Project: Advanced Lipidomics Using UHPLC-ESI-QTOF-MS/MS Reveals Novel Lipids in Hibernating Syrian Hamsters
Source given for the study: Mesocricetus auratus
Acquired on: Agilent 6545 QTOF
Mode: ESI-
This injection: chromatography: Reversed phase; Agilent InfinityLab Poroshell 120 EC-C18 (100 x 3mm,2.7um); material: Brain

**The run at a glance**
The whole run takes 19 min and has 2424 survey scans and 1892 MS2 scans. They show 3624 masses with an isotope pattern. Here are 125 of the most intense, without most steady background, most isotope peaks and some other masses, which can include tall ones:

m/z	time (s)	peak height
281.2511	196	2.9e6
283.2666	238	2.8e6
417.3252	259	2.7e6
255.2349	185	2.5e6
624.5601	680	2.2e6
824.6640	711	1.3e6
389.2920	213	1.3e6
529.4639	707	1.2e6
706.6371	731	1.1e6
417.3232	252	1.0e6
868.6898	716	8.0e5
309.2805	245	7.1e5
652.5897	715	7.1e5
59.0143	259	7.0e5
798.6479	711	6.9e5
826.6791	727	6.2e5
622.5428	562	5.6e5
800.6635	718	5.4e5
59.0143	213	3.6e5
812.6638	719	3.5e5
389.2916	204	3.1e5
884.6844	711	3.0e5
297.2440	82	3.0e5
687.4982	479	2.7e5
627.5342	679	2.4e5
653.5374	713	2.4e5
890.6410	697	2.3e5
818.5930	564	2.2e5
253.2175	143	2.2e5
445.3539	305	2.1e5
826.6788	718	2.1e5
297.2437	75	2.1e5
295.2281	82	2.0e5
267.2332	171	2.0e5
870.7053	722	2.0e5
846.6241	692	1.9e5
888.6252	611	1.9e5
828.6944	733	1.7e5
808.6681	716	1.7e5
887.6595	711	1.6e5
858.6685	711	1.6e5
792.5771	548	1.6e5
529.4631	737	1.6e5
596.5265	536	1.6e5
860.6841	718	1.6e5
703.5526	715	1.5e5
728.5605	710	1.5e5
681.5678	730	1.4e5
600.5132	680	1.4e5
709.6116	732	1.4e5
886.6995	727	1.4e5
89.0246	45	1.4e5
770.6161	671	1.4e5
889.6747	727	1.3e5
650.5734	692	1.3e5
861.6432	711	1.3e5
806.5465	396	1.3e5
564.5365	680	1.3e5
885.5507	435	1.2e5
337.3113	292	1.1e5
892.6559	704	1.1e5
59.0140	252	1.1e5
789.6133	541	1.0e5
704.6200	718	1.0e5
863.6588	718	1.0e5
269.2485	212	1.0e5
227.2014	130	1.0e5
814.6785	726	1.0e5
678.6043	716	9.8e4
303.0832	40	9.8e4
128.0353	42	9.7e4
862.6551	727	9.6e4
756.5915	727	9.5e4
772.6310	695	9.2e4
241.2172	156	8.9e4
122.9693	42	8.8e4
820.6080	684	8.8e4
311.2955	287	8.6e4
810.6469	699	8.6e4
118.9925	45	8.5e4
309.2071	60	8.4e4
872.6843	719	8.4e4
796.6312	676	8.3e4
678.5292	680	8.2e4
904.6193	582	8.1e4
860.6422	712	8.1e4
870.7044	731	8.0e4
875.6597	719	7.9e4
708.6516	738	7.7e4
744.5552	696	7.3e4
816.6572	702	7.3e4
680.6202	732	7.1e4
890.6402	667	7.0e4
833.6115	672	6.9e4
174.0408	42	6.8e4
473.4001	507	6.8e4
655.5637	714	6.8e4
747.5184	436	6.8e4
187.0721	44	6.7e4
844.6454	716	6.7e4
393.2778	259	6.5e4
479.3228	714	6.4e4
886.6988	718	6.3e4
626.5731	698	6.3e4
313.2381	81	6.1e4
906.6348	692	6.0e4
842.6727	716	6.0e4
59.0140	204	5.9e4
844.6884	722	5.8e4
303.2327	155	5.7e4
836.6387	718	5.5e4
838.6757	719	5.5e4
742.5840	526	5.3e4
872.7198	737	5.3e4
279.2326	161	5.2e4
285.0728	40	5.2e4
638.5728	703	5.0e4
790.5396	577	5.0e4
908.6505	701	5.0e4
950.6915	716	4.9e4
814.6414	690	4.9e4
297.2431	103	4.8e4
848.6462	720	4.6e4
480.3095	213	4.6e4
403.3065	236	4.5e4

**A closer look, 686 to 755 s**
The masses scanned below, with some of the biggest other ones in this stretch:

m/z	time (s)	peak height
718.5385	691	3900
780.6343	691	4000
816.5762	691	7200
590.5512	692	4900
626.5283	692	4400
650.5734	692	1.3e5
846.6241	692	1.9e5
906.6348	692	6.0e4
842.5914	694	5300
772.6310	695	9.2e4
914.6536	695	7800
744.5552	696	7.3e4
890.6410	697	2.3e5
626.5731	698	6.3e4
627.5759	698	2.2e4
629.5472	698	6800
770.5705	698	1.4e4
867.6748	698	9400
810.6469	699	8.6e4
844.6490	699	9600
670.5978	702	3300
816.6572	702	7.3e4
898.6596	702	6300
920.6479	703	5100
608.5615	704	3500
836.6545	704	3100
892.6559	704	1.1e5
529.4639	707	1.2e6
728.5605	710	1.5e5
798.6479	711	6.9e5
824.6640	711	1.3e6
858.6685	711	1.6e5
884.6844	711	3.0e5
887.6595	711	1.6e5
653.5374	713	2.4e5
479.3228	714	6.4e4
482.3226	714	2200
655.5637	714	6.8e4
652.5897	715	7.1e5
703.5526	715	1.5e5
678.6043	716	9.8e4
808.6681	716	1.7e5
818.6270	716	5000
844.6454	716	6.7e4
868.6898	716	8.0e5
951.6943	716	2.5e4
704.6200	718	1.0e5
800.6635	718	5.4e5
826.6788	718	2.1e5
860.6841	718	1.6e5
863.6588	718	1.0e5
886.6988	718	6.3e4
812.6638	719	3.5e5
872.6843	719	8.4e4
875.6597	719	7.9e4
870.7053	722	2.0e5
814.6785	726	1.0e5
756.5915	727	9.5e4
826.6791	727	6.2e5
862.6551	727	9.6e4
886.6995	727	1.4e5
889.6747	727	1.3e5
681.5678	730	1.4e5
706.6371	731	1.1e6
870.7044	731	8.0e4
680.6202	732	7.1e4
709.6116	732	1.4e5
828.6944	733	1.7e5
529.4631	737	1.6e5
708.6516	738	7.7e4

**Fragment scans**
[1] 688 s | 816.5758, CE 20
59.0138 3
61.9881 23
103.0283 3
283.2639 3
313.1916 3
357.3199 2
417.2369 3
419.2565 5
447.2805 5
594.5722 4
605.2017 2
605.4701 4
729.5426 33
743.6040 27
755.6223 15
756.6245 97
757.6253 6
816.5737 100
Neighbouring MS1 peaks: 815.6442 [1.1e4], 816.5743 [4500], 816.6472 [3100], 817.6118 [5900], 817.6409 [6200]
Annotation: Best ion formula, uncertain: C44H83NO10P-.

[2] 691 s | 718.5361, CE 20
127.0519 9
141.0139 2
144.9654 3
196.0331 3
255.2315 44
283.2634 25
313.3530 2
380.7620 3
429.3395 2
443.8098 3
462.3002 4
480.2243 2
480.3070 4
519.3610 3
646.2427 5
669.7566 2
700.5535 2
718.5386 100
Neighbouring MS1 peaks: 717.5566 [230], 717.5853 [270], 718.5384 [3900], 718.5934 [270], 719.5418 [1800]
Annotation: C39H77NO8P-; most likely C39H78NO8P as [M-H]-. No structure assigned. Estimated probability 0.88. Class: Glycerophospholipids.
Peak formulas, by exact mass: 718.5386 C39H77NO8P- (precursor); 480.3070 C23H47NO7P-; 462.3002 C23H45NO6P-; 283.2634 C18H35O2-; 255.2315 C16H31O2-; 127.0519 C3H12O3P-

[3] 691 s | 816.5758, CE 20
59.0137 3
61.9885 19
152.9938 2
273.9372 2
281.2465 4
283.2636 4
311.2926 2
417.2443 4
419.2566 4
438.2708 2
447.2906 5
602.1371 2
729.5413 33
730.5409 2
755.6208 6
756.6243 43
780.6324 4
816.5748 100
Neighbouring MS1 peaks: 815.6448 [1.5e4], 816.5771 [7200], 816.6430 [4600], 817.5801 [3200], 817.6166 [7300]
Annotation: Best ion formula, uncertain: C44H83NO10P-. Estimated probability 0.86. Class: Glycerophospholipids.
Peak formulas, by exact mass: 816.5748 C44H83NO10P- (precursor); 729.5413 C41H78O8P- (C3H5NO2 lost); 311.2926 C20H39O2-; 283.2636 C18H35O2-; 281.2465 C18H33O2-; 152.9938 C3H6O5P-; 59.0137 C2H3O2-

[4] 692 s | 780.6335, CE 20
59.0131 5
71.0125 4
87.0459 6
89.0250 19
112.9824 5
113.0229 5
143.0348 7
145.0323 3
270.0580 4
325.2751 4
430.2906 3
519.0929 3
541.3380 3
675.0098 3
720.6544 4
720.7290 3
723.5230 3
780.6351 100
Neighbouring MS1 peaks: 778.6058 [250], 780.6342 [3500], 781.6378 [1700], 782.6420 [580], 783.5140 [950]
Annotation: Best ion formula, uncertain: C46H86NO8-. Estimated probability 0.57.
Peak formulas, by exact mass: 780.6351 C46H86NO8- (precursor); 325.2751 C20H37O3-; 143.0348 C6H7O4-; 113.0229 C5H5O3-; 89.0250 C3H5O3-; 87.0459 C4H7O2-; 71.0125 C3H3O2-; 59.0131 C2H3O2-

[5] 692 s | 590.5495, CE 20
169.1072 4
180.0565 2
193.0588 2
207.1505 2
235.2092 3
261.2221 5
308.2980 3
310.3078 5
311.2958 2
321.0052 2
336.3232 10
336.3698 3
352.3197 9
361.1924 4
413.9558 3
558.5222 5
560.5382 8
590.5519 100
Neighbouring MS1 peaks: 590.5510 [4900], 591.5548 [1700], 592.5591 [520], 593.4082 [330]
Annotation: Probably Cer 38:2;O2, C38H73NO3, as [M-H]-. Estimated probability 0.74.
Peak formulas, by exact mass: 590.5519 C38H72NO3- (precursor); 560.5382 C37H70NO2- (CH2O lost); 558.5222 C37H68NO2- (CH4O lost); 352.3197 C22H42NO2-; 336.3232 C22H42NO-; 311.2958 C20H39O2-; 310.3078 C20H40NO-; 308.2980 C20H38NO-; 261.2221 C18H29O-

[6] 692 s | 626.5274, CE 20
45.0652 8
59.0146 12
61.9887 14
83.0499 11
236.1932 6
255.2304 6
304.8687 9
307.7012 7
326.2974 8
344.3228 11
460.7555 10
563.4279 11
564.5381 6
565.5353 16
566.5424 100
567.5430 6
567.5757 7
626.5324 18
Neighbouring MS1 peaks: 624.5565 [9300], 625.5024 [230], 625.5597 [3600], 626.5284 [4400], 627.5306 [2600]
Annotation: Appears at about the same time as scan 5, and the two masses fit one molecule, C38H73NO3, as [M-H]- there and [M+Cl]- here. That would make the ion C38H73ClNO3-.
Peak formulas, by exact mass: 626.5324 C38H73ClNO3- (precursor); 564.5381 C36H70NO3- (C2H3Cl lost); 255.2304 C16H31O2-; 83.0499 C5H7O-; 59.0146 C2H3O2-

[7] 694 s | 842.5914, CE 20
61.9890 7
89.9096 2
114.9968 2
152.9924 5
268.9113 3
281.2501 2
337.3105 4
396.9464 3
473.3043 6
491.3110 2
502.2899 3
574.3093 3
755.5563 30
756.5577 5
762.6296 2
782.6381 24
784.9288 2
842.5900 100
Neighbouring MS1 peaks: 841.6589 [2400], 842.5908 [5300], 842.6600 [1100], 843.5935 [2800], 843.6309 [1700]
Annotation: Best ion formula, uncertain: C46H85NO10P-. Estimated probability 0.86. Class: Glycerophospholipids.
Peak formulas, by exact mass: 842.5900 C46H85NO10P- (precursor); 762.6296 C46H84NO7- (HPO3 lost); 755.5563 C43H80O8P- (C3H5NO2 lost); 574.3093 C28H49NO9P-; 502.2899 C25H45NO7P-; 491.3110 C25H48O7P-; 473.3043 C25H46O6P-; 337.3105 C22H41O2-; 281.2501 C18H33O2-

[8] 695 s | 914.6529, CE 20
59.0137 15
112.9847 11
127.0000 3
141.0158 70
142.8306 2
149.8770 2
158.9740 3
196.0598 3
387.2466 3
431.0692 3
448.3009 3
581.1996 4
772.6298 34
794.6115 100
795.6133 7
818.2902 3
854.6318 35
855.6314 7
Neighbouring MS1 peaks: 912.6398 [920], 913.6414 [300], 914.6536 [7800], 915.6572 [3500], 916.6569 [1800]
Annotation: Mass differences fit C2H4O2 to 854.6318. Formula: undetermined. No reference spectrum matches.

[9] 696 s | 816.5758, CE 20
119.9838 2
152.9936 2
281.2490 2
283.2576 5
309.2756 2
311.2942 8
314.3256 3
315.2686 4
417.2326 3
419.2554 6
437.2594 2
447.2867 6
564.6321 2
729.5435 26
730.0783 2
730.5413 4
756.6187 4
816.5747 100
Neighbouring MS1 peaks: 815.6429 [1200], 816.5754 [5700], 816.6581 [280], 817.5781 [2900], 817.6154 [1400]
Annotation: Fragments are those of a phosphatidylserine. Mass fits PS 18:1_20:0, C44H84NO10P, as [M-H]-.
Peak formulas, by exact mass: 816.5747 C44H83NO10P- (precursor); 315.2686 C22H35O-; 311.2942 C20H39O2-; 281.2490 C18H33O2-; 119.9838 C2H3NO3P-

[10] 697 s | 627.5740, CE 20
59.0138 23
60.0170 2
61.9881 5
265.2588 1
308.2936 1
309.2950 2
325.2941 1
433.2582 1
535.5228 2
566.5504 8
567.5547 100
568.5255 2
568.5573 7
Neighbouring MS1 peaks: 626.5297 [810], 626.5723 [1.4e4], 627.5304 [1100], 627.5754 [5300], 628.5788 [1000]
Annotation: Mass differences fit C2H4O2 to 567.5547. Formula: undetermined. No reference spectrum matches.

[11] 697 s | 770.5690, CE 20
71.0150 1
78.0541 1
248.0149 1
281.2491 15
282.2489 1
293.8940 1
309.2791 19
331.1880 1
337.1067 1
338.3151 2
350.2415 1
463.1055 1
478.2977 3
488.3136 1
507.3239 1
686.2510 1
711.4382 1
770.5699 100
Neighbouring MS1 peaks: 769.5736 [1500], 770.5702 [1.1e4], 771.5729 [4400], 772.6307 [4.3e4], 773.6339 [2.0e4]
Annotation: C43H81NO8P-; most likely C43H82NO8P as [M-H]-. No structure assigned. Estimated probability 0.95. Class: Glycerophospholipids.
Peak formulas, by exact mass: 770.5699 C43H81NO8P- (precursor); 478.2977 C23H45NO7P-; 309.2791 C20H37O2-; 281.2491 C18H33O2-; 78.0541 C2H8NO2-; 71.0150 C3H3O2-

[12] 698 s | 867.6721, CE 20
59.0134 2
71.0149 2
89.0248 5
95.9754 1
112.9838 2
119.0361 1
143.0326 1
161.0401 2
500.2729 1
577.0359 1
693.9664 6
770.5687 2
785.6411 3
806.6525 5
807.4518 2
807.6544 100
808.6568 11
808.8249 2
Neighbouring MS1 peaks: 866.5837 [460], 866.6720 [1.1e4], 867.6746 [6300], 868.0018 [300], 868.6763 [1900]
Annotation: Best ion formula, uncertain: C54H91O8-.
Peak formulas, by exact mass: 807.6544 C52H87O6- (C2H4O2 lost); 89.0248 C3H5O3-

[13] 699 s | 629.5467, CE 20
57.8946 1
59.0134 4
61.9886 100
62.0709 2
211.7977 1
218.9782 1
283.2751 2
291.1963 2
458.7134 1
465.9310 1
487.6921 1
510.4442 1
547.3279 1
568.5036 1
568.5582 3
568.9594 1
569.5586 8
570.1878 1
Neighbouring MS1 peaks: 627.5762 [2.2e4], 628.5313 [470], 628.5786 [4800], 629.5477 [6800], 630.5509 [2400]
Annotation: Tentative formulas, best first: C36H73N2O6- 0.36. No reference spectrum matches.

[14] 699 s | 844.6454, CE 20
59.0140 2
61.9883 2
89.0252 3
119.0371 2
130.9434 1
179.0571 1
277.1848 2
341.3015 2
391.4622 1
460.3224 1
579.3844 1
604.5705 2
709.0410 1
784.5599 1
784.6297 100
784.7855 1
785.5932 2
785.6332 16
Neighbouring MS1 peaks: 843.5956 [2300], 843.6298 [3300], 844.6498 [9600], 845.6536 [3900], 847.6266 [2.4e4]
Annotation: Level 3: C45H87NO9 | [M+CH3COO]- | HexCer 39:1;O3 or isomer. Class: hexosylceramide.
Peak formulas, by exact mass: 784.6297 C45H86NO9- (C2H4O2 lost); 179.0571 C6H11O6-; 89.0252 C3H5O3-

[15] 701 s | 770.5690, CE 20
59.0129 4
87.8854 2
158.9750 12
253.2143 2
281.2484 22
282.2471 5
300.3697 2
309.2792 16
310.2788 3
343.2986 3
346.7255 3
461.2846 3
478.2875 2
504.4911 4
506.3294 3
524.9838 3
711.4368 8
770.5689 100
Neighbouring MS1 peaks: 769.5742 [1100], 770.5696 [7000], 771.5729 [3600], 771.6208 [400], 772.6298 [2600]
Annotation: Probably PE 38:2, C43H82NO8P, as [M-H]-. Estimated probability 0.74.
Peak formulas, by exact mass: 770.5689 C43H81NO8P- (precursor); 506.3294 C25H49NO7P-; 478.2875 C23H45NO7P-; 343.2986 C24H39O-; 309.2792 C20H37O2-; 281.2484 C18H33O2-; 253.2143 C16H29O2-; 59.0129 C2H3O2-

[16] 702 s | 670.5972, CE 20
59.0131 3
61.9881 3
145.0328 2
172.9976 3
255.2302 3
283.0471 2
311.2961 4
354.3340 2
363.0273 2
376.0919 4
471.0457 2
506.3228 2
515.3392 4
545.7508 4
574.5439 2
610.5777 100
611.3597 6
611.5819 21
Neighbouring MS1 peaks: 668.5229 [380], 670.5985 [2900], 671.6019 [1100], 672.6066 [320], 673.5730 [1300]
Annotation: Probably Cer 38:0;O3, C38H77NO4, as [M+CH3COO]-. Estimated probability 0.74.
Peak formulas, by exact mass: 610.5777 C38H76NO4- (C2H4O2 lost)

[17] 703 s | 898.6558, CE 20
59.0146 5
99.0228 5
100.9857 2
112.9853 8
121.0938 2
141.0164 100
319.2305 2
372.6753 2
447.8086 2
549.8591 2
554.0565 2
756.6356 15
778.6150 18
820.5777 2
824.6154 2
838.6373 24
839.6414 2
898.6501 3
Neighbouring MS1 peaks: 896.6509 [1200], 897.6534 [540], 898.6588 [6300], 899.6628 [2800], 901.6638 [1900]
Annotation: Best ion formula, uncertain: C50H93NO10P-. Some main peaks are unassigned, so the spectrum may be mixed.

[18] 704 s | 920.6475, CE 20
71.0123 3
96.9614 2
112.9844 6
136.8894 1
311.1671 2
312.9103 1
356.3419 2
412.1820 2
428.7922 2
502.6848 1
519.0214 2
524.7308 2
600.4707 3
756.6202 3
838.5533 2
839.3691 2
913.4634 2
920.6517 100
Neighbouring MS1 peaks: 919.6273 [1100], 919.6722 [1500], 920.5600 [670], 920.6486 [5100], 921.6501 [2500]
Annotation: Formula: undetermined. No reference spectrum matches.

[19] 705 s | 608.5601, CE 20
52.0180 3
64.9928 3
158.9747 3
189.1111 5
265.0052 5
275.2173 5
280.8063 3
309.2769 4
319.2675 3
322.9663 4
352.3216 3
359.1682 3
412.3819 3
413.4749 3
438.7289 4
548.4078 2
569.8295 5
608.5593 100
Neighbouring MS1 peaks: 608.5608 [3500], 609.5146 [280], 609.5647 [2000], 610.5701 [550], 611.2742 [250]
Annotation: Best ion formula, uncertain: C38H74NO4-. This ion alone may not settle the call.

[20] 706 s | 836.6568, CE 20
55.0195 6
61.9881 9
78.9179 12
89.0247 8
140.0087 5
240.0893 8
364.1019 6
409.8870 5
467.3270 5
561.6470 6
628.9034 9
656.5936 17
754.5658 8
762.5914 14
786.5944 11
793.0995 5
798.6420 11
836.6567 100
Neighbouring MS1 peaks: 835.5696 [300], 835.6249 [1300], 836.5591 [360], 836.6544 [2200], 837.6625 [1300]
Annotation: Mass differences fit C6H12O6 to 656.5936. Formula: undetermined. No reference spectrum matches.

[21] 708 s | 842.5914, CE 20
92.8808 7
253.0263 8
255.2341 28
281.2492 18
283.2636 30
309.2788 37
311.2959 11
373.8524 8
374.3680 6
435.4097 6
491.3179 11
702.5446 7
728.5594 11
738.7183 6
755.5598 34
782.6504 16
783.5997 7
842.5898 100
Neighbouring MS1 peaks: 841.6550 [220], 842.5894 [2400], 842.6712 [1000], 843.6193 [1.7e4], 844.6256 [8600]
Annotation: Lipid: PS 20:1_20:1 (C46H86NO10P, [M-H]-).
Peak formulas, by exact mass: 842.5898 C46H85NO10P- (precursor); 311.2959 C20H39O2-; 309.2788 C20H37O2-; 283.2636 C18H35O2-; 281.2492 C18H33O2-; 255.2341 C16H31O2-

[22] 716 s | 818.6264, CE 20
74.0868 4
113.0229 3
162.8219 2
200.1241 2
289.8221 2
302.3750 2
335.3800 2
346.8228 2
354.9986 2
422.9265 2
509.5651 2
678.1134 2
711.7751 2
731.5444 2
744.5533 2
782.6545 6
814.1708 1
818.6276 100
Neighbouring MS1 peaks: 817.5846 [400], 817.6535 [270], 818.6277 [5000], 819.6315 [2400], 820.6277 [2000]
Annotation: Mass differences fit HCl to 782.6545. Formula: undetermined. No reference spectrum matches.

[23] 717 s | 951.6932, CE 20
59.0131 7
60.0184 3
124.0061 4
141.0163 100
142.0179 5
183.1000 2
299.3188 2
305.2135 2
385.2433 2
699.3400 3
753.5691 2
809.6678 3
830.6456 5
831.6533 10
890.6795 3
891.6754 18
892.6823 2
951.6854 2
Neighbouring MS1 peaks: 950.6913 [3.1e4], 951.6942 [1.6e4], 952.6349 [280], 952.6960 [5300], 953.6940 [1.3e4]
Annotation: Mass differences fit C2H4O2 to 891.6754. Formula: undetermined. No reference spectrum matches.

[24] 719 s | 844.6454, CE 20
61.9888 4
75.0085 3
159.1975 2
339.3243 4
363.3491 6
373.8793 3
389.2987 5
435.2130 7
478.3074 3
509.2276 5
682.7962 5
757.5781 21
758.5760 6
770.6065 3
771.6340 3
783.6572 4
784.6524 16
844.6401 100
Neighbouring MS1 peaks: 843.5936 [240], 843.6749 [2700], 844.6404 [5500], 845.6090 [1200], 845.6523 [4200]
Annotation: Formula: undetermined. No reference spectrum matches.

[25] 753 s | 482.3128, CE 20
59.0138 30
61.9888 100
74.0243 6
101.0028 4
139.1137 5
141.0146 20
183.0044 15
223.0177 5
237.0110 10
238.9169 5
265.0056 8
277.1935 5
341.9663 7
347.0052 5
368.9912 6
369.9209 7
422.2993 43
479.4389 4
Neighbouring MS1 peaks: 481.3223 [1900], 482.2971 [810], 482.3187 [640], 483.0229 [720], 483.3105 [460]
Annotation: Formula: undetermined. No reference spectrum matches.

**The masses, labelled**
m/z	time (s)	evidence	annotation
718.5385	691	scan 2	probably C39H78NO8P [M-H]-
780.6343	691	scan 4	tentatively C46H86NO8-
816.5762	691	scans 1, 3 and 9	PS 18:1_20:0, C44H84NO10P [M-H]-
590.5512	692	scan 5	likely Cer 38:2;O2, C38H73NO3 [M-H]-
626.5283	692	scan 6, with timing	probably [M+Cl]- of the molecule that gives 590.5512 (likely Cer 38:2;O2)
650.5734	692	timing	probably [M+CH3COO]- of the molecule that gives 590.5512 (likely Cer 38:2;O2)
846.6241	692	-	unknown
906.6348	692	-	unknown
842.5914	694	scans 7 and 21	PS 20:1_20:1, C46H86NO10P [M-H]-
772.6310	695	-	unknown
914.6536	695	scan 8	unknown
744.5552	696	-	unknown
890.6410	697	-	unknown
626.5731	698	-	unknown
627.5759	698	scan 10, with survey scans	probably an isotope peak of 626.5731
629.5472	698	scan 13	unknown
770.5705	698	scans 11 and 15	likely PE 38:2, C43H82NO8P [M-H]-
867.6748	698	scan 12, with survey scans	probably an isotope peak of 866.6718, and not the ion that its scan alone suggests
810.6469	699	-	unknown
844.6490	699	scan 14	tentatively HexCer 39:1;O3 or an isomer, C45H87NO9 [M+CH3COO]-
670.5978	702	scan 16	likely Cer 38:0;O3, C38H77NO4 [M+CH3COO]-
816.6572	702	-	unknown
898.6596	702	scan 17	tentatively C50H93NO10P- (the spectrum may be mixed)
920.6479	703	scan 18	unknown
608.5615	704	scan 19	tentatively C38H74NO4-
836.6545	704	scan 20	unknown
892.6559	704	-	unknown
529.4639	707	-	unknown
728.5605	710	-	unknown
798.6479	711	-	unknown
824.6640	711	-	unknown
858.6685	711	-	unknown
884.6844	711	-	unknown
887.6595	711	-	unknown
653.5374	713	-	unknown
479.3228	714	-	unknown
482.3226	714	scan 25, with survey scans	probably an isotope peak of 479.3228
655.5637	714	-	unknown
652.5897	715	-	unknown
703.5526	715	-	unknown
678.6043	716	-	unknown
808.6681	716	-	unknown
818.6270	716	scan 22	unknown
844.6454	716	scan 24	unknown
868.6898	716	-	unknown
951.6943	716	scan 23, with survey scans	probably an isotope peak of 950.6915
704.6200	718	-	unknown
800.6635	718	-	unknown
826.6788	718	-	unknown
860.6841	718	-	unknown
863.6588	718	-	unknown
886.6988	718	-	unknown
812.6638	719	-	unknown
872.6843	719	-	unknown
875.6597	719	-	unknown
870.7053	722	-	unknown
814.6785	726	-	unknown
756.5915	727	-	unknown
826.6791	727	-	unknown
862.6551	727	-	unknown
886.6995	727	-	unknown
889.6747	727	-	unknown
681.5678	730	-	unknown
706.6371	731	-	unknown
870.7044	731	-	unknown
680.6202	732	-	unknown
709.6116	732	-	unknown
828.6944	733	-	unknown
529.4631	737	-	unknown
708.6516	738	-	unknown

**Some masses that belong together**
- At 692 s, 3 masses probably come from one molecule, likely Cer 38:2;O2 (C38H73NO3): 590.5512 [M-H]-, 650.5734 [M+CH3COO]- and 626.5283 [M+Cl]-.